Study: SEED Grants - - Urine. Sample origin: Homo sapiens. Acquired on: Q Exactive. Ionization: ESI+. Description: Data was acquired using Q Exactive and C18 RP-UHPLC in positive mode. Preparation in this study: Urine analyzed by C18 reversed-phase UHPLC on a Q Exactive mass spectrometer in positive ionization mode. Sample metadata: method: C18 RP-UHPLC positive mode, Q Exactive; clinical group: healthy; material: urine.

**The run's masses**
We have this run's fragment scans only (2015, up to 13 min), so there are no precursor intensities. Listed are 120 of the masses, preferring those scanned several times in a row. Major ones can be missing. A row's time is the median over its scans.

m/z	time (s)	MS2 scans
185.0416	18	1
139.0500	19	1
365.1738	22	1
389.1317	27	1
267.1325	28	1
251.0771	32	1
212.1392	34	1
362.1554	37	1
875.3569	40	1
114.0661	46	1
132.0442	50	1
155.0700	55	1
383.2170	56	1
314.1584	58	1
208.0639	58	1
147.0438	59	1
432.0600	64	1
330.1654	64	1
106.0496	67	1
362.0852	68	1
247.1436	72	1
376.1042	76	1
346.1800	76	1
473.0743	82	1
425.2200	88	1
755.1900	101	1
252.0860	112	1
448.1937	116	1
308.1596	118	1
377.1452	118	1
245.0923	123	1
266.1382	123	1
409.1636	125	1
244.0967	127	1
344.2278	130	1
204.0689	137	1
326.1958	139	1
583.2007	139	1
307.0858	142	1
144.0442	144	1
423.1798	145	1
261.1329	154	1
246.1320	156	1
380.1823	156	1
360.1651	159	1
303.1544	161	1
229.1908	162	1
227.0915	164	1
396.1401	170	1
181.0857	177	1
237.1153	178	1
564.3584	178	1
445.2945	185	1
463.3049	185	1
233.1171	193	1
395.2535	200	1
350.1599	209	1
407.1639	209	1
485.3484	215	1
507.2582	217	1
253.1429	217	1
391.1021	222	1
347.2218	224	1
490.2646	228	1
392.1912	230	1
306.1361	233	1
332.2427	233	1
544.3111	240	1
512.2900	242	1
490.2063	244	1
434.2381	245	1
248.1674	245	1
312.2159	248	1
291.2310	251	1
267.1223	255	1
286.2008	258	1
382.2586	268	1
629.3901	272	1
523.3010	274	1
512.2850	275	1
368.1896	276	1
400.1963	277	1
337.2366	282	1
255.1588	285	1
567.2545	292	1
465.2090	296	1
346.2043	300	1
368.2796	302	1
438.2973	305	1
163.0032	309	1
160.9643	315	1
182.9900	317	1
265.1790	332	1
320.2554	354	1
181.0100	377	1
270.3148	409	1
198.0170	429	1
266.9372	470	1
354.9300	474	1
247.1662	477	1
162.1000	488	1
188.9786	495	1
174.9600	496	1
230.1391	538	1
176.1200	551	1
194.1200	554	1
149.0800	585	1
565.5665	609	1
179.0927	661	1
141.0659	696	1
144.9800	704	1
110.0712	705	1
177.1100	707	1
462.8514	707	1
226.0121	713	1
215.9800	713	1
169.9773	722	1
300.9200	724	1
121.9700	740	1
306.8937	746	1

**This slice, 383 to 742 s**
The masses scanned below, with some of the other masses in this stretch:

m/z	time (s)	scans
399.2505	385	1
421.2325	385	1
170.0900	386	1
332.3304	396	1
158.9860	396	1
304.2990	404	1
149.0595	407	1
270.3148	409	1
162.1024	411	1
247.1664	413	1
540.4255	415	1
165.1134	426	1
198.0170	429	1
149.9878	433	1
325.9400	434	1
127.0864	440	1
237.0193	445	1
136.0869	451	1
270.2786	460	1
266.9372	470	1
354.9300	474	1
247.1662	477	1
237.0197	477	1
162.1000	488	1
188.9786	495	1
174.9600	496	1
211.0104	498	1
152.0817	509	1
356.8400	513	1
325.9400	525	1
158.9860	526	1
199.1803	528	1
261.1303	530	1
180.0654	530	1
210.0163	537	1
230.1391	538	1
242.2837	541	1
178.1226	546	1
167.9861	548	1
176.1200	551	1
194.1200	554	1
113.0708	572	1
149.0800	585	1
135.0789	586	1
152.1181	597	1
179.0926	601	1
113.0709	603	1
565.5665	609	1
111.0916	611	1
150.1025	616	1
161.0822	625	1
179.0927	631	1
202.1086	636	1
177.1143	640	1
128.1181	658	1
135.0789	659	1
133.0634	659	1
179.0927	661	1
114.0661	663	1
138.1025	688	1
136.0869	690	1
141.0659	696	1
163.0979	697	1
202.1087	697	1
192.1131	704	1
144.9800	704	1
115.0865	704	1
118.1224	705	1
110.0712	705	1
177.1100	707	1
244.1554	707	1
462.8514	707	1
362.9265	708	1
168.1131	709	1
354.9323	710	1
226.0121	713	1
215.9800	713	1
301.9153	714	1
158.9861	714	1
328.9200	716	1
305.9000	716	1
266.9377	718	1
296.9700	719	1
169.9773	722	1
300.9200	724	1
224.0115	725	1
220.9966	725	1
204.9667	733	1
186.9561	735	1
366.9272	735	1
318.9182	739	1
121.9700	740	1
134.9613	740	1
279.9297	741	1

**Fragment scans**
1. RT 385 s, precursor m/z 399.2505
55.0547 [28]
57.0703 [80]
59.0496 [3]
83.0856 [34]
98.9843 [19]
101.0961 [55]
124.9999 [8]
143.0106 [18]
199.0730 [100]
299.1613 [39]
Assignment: C18H39O7P, seen as [M+H]+; assigned to Tri(butoxyethyl)phosphate, CCCCOCCOP(=O)(OCCOCCCC)OCCOCCCC.
Chance of each structure for C18H39O7P [M+H]+: Tri(butoxyethyl)phosphate, CCCCOCCOP(=O)(OCCOCCCC)OCCOCCCC, p=97%; something else, p=3%
Assigned peaks: 55.0547 C4H7+; 57.0703 C4H9+; 83.0856 C6H11+; 98.9843 H4O4P+; 101.0961 C6H13O+; 124.9999 C2H6O4P+; 143.0106 C2H8O5P+; 199.0730 C6H16O5P+; 299.1613 C12H28O6P+

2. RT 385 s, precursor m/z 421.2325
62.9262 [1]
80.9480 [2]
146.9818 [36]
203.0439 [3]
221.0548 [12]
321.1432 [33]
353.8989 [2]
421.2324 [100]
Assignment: Elutes with scan 1, and together they fit one molecule, C18H39O7P, as [M+H]+ there and [M+Na]+ here. So this ion is probably C18H39NaO7P+.
Chance of each structure for C18H39O7P [M+Na]+: Tri(butoxyethyl)phosphate, CCCCOCCOP(=O)(OCCOCCCC)OCCOCCCC, p=17%; something else, p=83%
Assigned peaks: 146.9818 C2H5NaO4P+; 203.0439 C6H13NaO4P+; 221.0548 C6H15NaO5P+; 321.1432 C12H27NaO6P+; 421.2324 precursor

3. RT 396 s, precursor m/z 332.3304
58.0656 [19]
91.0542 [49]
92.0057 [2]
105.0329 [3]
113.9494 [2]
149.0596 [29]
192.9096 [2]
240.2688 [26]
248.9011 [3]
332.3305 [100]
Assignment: Benzyl-dimethyl-tetradecylammonium, CCCCCCCCCCCCCC[N+](C)(C)Cc1ccccc1 or a close isomer (C23H42N, [M]+).
Assigned peaks: 58.0656 C3H8N+; 91.0542 C7H7+; 240.2688 C16H34N+ (C7H8 lost); 332.3305 precursor

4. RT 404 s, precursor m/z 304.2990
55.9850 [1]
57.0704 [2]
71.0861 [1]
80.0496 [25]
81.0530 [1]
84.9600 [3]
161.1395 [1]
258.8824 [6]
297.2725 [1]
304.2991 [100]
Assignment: Cetylpyridinium, CCCCCCCCCCCCCCCC[n+]1ccccc1 or a close isomer (C21H38N, [M]+).
Assigned peaks: 57.0704 C4H9+; 71.0861 C5H11+; 80.0496 C5H6N+; 304.2991 precursor

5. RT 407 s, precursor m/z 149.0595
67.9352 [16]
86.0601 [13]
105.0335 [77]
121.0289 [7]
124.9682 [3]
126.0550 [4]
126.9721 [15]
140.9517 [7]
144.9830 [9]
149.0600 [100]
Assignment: Likely formula C9H8O2 ([M+H]+, ion C9H9O2+).
Chance of each structure for C9H8O2 [M+H]+: Cinnamic acid, O=C(O)C=Cc1ccccc1, p=39%; Vinyl benzoate, C=COC(=O)c1ccccc1, p=16%; something else, p=45%
Assigned peaks: 105.0335 C7H5O+ (C2H4O lost); 121.0289 C7H5O2+ (C2H4 lost); 149.0600 precursor

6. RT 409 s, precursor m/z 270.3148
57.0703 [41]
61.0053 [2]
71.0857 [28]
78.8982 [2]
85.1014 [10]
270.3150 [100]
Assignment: The ion is C18H40N+.
Assigned peaks: 57.0703 C4H9+; 71.0857 C5H11+; 85.1014 C6H13+; 270.3150 precursor

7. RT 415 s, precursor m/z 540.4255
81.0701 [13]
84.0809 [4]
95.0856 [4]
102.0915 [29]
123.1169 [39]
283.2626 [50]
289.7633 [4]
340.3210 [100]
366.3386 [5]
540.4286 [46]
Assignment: Likely formula C31H57NO6 ([M+H]+, ion C31H58NO6+).
Chance of each structure for C31H57NO6 [M+H]+: CCCCCCCCCCCCCCCC(=O)OCCN1C(C)(C)CC(OC(=O)CCC(=O)O)CC1(C)C (in silico), p=23%; something else, p=77%
Assigned peaks: 81.0701 C6H9+; 84.0809 C5H10N+; 95.0856 C7H11+; 102.0915 C5H12NO+; 123.1169 C9H15+; 283.2626 C18H35O2+; 340.3210 C21H42NO2+; 540.4286 precursor

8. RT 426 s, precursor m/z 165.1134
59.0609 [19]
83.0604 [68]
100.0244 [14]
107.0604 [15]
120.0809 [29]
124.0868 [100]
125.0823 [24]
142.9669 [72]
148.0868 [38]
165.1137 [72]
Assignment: The ion is C8H13N4+.
Assigned peaks: 59.0609 C2H7N2+; 83.0604 C4H7N2+ (C4H6N2 lost); 107.0604 C6H7N2+ (C2H6N2 lost); 124.0868 C6H10N3+ (C2H3N lost); 125.0823 C5H9N4+ (C3H4 lost); 148.0868 C8H10N3+ (NH3 lost); 165.1137 precursor

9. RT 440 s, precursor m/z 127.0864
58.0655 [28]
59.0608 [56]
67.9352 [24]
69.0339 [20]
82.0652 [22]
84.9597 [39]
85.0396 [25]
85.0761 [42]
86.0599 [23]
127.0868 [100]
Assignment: The ion is C6H11N2O+.
Assigned peaks: 58.0655 C3H8N+ (C3H3NO lost); 59.0608 C2H7N2+ (C4H4O lost); 69.0339 C4H5O+ (C2H6N2 lost); 82.0652 C5H8N+ (CH3NO lost); 85.0396 C3H5N2O+ (C3H6 lost); 85.0761 C4H9N2+ (C2H2O lost); 86.0599 C4H8NO+ (C2H3N lost); 127.0868 precursor

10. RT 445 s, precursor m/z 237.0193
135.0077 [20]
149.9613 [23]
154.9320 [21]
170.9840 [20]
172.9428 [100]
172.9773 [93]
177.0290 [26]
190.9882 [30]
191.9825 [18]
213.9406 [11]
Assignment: Reads as inorganic or metal-containing ion.

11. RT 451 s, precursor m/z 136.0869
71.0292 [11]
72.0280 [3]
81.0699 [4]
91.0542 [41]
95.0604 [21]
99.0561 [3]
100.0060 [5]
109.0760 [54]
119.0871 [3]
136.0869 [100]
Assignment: The ion is C7H10N3+.
Assigned peaks: 81.0699 C6H9+ (CHN3 lost); 95.0604 C5H7N2+ (C2H3N lost); 109.0760 C6H9N2+ (HCN lost); 136.0869 precursor

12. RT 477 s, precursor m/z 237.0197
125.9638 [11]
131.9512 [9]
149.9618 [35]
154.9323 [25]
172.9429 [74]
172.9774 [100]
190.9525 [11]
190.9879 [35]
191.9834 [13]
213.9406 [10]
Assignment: Reads as inorganic or metal-containing ion.

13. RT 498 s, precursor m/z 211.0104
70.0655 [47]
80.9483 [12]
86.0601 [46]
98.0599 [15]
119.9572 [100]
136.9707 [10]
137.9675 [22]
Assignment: Unknown.

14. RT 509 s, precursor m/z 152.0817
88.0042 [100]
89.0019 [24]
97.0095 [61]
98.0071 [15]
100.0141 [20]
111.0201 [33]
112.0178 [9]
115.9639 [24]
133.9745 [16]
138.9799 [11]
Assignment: Best ion formula, uncertain: C7H10N3O+. This ion alone may not settle the call. Some main peaks are unassigned, so the spectrum may be mixed.

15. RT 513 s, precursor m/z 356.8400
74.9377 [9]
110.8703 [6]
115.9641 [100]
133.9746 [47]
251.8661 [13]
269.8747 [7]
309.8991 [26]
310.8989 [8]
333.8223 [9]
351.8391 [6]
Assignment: Reads as inorganic or metal-containing ion.

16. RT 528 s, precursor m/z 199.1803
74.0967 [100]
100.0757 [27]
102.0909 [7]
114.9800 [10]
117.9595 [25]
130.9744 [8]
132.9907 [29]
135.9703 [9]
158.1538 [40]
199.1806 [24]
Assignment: The ion is C11H23N2O+. Likely class: Organic carbonic acids and derivatives.
Assigned peaks: 74.0967 C4H12N+; 100.0757 C5H10NO+ (C6H13N lost); 102.0909 C5H12NO+ (C6H11N lost); 158.1538 C9H20NO+ (C2H3N lost); 199.1806 precursor

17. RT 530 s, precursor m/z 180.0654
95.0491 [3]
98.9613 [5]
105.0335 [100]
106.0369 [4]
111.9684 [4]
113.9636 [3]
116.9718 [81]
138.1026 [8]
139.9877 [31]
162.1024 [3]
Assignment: The ion is C9H10NO3+.

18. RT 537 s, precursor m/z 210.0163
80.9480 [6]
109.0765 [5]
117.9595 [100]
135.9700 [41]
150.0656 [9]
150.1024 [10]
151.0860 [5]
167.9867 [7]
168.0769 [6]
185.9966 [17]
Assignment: Reads as inorganic or metal-containing ion.

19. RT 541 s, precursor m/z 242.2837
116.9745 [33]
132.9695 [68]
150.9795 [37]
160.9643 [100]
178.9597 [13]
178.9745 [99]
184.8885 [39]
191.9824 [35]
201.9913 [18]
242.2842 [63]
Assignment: The ion is C16H36N+. Some main peaks are unassigned, so the spectrum may be mixed.

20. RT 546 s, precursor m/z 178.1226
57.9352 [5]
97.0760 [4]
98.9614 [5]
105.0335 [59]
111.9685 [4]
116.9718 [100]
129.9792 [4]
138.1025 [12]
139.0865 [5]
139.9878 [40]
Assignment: The ion is C11H16NO+. This scan alone may not settle the call. Some main peaks are unassigned, so the spectrum may be mixed.

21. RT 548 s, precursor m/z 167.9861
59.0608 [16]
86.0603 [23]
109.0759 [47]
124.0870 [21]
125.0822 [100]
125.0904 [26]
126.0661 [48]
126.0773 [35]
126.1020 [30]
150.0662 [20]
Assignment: No annotation.

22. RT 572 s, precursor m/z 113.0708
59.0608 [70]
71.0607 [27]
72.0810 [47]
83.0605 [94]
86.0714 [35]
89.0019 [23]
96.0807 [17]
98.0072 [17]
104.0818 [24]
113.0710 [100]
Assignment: Likely formula C5H8N2O ([M+H]+, ion C5H9N2O+).
Assigned peaks: 59.0608 C2H7N2+ (C3H2O lost); 71.0607 C3H7N2+ (C2H2O lost); 83.0605 C4H7N2+ (CH2O lost); 113.0710 precursor

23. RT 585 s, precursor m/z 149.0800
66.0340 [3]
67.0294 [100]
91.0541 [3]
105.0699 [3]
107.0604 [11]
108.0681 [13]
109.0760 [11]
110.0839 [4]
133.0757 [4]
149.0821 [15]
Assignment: Likely formula C7H8N4 ([M+H]+, ion C7H9N4+).
Assigned peaks: 67.0294 C3H3N2+ (C4H6N2 lost); 107.0604 C6H7N2+ (CH2N2 lost); 108.0681 C6H8N2+•; 109.0760 C6H9N2+ (CN2 lost); 149.0821 precursor

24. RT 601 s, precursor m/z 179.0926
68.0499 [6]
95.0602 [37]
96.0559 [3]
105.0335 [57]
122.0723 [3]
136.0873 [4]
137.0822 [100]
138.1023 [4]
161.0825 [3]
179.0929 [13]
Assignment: Best ion formula, uncertain: C8H11N4O+.
Assigned peaks: 68.0499 C4H6N+; 95.0602 C5H7N2+ (C3H4N2O lost); 136.0873 C7H10N3+ (HNCO lost); 137.0822 C6H9N4+ (C2H2O lost); 179.0929 precursor

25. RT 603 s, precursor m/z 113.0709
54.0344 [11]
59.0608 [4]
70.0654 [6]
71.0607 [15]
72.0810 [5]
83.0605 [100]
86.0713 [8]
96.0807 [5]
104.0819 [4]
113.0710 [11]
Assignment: Likely formula C5H8N2O ([M+H]+, ion C5H9N2O+).
Assigned peaks: 54.0344 C3H4N+ (C2H5NO lost); 70.0654 C4H8N+ (HNCO lost); 71.0607 C3H7N2+ (C2H2O lost); 83.0605 C4H7N2+ (CH2O lost); 113.0710 precursor

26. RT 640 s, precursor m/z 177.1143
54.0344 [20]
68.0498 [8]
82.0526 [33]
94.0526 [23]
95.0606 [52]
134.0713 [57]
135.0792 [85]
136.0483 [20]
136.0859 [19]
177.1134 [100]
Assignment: Likely formula C9H12N4 ([M+H]+, ion C9H13N4+).
Assigned peaks: 54.0344 C3H4N+; 68.0498 C4H6N+; 94.0526 C5H6N2+•; 95.0606 C5H7N2+ (C4H6N2 lost); 134.0713 C7H8N3+ (C2H5N lost); 135.0792 C7H9N3+•; 136.0859 C7H10N3+ (C2H3N lost); 177.1134 precursor

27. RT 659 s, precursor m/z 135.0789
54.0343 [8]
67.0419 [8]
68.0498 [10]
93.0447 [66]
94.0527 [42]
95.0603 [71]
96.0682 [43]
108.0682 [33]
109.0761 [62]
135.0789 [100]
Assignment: Losses from the precursor: HCN to 108.0682. Small ions: 95.0603 C5H7N2+, 93.0447 C5H5N2+, 68.0498 C4H6N+.

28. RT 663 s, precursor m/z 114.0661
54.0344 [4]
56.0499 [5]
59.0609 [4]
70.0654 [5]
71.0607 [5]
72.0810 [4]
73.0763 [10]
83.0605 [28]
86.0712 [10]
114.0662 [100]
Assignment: Likely formula C4H7N3O ([M+H]+, ion C4H8N3O+).

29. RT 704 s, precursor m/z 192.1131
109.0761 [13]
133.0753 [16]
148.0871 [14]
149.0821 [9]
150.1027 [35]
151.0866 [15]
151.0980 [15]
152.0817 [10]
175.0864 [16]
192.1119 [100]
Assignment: Best ion formula, uncertain: C10H14N3O+.
Assigned peaks: 109.0761 C6H9N2+ (C4H5NO lost); 133.0753 C8H9N2+ (C2H5NO lost); 148.0871 C8H10N3+ (C2H4O lost); 150.1027 C8H12N3+ (C2H2O lost); 151.0866 C8H11N2O+ (C2H3N lost); 152.0817 C7H10N3O+ (C3H4 lost); 175.0864 C10H11N2O+ (NH3 lost); 192.1119 precursor

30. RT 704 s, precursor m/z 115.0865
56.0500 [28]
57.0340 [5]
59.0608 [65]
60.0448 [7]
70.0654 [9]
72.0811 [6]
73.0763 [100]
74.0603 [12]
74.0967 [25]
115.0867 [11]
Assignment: Likely formula C5H10N2O ([M+H]+, ion C5H11N2O+).
Chance of each structure for C5H10N2O [M+H]+: N-(1-aminopropylidene)acetamide, CCC(N)=NC(C)=O, p=8%; N-ethanimidoyl-N-methylacetamide, CC(=N)N(C)C(C)=O, p=5%; something else, p=87%
Assigned peaks: 56.0500 C3H6N+ (C2H5NO lost); 57.0340 C3H5O+ (C2H6N2 lost); 59.0608 C2H7N2+ (C3H4O lost); 60.0448 C2H6NO+ (C3H5N lost); 70.0654 C4H8N+ (CH3NO lost); 72.0811 C4H10N+ (HNCO lost); 73.0763 C3H9N2+ (C2H2O lost); 74.0603 C3H8NO+ (C2H3N lost); 115.0867 precursor

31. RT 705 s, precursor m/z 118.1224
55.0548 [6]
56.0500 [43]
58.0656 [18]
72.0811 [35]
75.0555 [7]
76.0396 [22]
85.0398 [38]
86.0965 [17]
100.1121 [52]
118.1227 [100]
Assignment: Best ion formula, uncertain: C6H16NO+.
Chance of each structure for C6H15NO [M+H]+: hexyl(oxido)azanium, CCCCCC[NH2+][O-], p=6%; N-propylpropan-1-amine oxide, CCC[NH+]([O-])CCC, p=5%; something else, p=89%
Assigned peaks: 55.0548 C4H7+; 56.0500 C3H6N+; 58.0656 C3H8N+ (C3H8O lost); 72.0811 C4H10N+ (C2H6O lost); 86.0965 C5H12N+ (CH4O lost); 100.1121 C6H14N+ (H2O lost); 118.1227 precursor

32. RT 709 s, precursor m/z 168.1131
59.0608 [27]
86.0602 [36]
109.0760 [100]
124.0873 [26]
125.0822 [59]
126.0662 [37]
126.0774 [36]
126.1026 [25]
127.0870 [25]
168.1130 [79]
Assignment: The ion is C8H14N3O+.
Assigned peaks: 59.0608 C2H7N2+; 86.0602 C4H8NO+ (C4H6N2 lost); 109.0760 C6H9N2+ (C2H5NO lost); 124.0873 C6H10N3+ (C2H4O lost); 126.0662 C5H8N3O+ (C3H6 lost); 126.1026 C6H12N3+ (C2H2O lost); 127.0870 C6H11N2O+ (C2H3N lost); 168.1130 precursor

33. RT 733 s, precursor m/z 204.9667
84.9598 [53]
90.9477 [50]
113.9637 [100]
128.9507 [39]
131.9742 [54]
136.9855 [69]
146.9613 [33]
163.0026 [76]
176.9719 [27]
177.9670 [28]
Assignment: Reads as inorganic or metal-containing ion.

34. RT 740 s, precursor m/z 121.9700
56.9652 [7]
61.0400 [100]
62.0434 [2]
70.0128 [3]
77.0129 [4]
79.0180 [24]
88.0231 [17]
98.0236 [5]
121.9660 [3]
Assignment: Not annotated.

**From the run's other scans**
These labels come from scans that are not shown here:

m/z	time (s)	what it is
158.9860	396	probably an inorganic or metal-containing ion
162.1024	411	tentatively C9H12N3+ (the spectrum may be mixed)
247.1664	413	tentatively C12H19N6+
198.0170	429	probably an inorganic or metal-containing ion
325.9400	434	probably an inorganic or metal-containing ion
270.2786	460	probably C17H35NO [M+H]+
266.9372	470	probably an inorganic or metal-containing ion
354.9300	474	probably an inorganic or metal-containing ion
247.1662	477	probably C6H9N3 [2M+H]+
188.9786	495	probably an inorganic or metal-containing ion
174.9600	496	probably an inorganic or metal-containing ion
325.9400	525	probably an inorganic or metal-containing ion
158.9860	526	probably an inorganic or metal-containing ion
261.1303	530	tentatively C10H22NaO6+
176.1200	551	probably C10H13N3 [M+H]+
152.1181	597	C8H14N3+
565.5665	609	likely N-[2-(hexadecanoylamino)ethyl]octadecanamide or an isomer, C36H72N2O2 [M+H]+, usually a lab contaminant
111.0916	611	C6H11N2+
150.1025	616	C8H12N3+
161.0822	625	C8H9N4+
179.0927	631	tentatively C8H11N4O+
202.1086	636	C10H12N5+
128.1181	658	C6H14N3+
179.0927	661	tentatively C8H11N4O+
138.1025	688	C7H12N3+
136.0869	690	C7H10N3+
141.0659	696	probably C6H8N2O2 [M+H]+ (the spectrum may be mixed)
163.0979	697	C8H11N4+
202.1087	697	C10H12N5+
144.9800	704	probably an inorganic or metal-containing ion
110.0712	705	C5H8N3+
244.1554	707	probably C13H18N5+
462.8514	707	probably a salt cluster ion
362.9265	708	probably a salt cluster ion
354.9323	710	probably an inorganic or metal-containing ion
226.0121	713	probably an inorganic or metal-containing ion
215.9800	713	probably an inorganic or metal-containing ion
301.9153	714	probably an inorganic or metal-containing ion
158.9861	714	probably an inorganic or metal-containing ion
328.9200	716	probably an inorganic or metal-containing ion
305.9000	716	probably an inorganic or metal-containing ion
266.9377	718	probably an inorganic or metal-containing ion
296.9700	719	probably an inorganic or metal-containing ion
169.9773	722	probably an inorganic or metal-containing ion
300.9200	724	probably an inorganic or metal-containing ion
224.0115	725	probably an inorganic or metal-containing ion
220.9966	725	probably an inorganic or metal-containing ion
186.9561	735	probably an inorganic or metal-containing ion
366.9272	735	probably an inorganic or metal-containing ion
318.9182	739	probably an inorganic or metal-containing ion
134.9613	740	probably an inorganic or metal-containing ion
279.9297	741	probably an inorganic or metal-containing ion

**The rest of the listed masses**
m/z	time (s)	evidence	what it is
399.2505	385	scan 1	Tri(butoxyethyl)phosphate, C18H39O7P [M+H]+, usually a lab contaminant
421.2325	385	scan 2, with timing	probably [M+Na]+ of the molecule that gives 399.2505 (Tri(butoxyethyl)phosphate), usually a lab contaminant
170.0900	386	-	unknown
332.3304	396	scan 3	Benzyl-dimethyl-tetradecylammonium or an isomer, C23H42N [M]+, usually a lab contaminant
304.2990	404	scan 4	Cetylpyridinium or an isomer, C21H38N [M]+, usually a lab contaminant
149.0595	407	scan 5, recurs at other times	probably C9H8O2 [M+H]+ (perhaps background, or a peak's tail)
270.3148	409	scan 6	C18H40N+
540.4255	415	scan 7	probably C31H57NO6 [M+H]+
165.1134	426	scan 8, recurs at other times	C8H13N4+ (perhaps background, or a peak's tail)
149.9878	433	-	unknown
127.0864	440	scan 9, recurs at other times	C6H11N2O+ (perhaps background, or a peak's tail)
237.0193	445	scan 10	probably an inorganic or metal-containing ion
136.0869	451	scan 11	C7H10N3+
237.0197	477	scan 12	probably an inorganic or metal-containing ion
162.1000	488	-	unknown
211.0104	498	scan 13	unknown
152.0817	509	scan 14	tentatively C7H10N3O+ (the spectrum may be mixed)
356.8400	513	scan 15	probably an inorganic or metal-containing ion
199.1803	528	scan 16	C11H23N2O+
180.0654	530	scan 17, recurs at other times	probably C9H10NO3+ (perhaps background, or a peak's tail)
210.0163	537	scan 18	probably an inorganic or metal-containing ion
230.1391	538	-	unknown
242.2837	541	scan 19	probably C16H36N+ (the spectrum may be mixed)
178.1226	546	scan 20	probably C11H16NO+ (the spectrum may be mixed)
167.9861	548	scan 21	unknown
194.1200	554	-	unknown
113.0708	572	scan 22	probably C5H8N2O [M+H]+
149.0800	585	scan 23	probably C7H8N4 [M+H]+
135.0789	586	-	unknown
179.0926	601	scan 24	tentatively C8H11N4O+
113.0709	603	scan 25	probably C5H8N2O [M+H]+
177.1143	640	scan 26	probably C9H12N4 [M+H]+
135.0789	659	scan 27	unknown
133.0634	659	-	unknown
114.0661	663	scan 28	probably C4H7N3O [M+H]+
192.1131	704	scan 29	tentatively C10H14N3O+
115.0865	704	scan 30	probably C5H10N2O [M+H]+
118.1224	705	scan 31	tentatively C6H16NO+
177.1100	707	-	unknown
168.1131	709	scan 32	C8H14N3O+
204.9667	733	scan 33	probably an inorganic or metal-containing ion
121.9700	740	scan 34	unknown

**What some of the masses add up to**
- At 385 s, 2 masses probably come from one molecule, Tri(butoxyethyl)phosphate (C18H39O7P), usually a lab contaminant: 399.2505 [M+H]+ and 421.2325 [M+Na]+.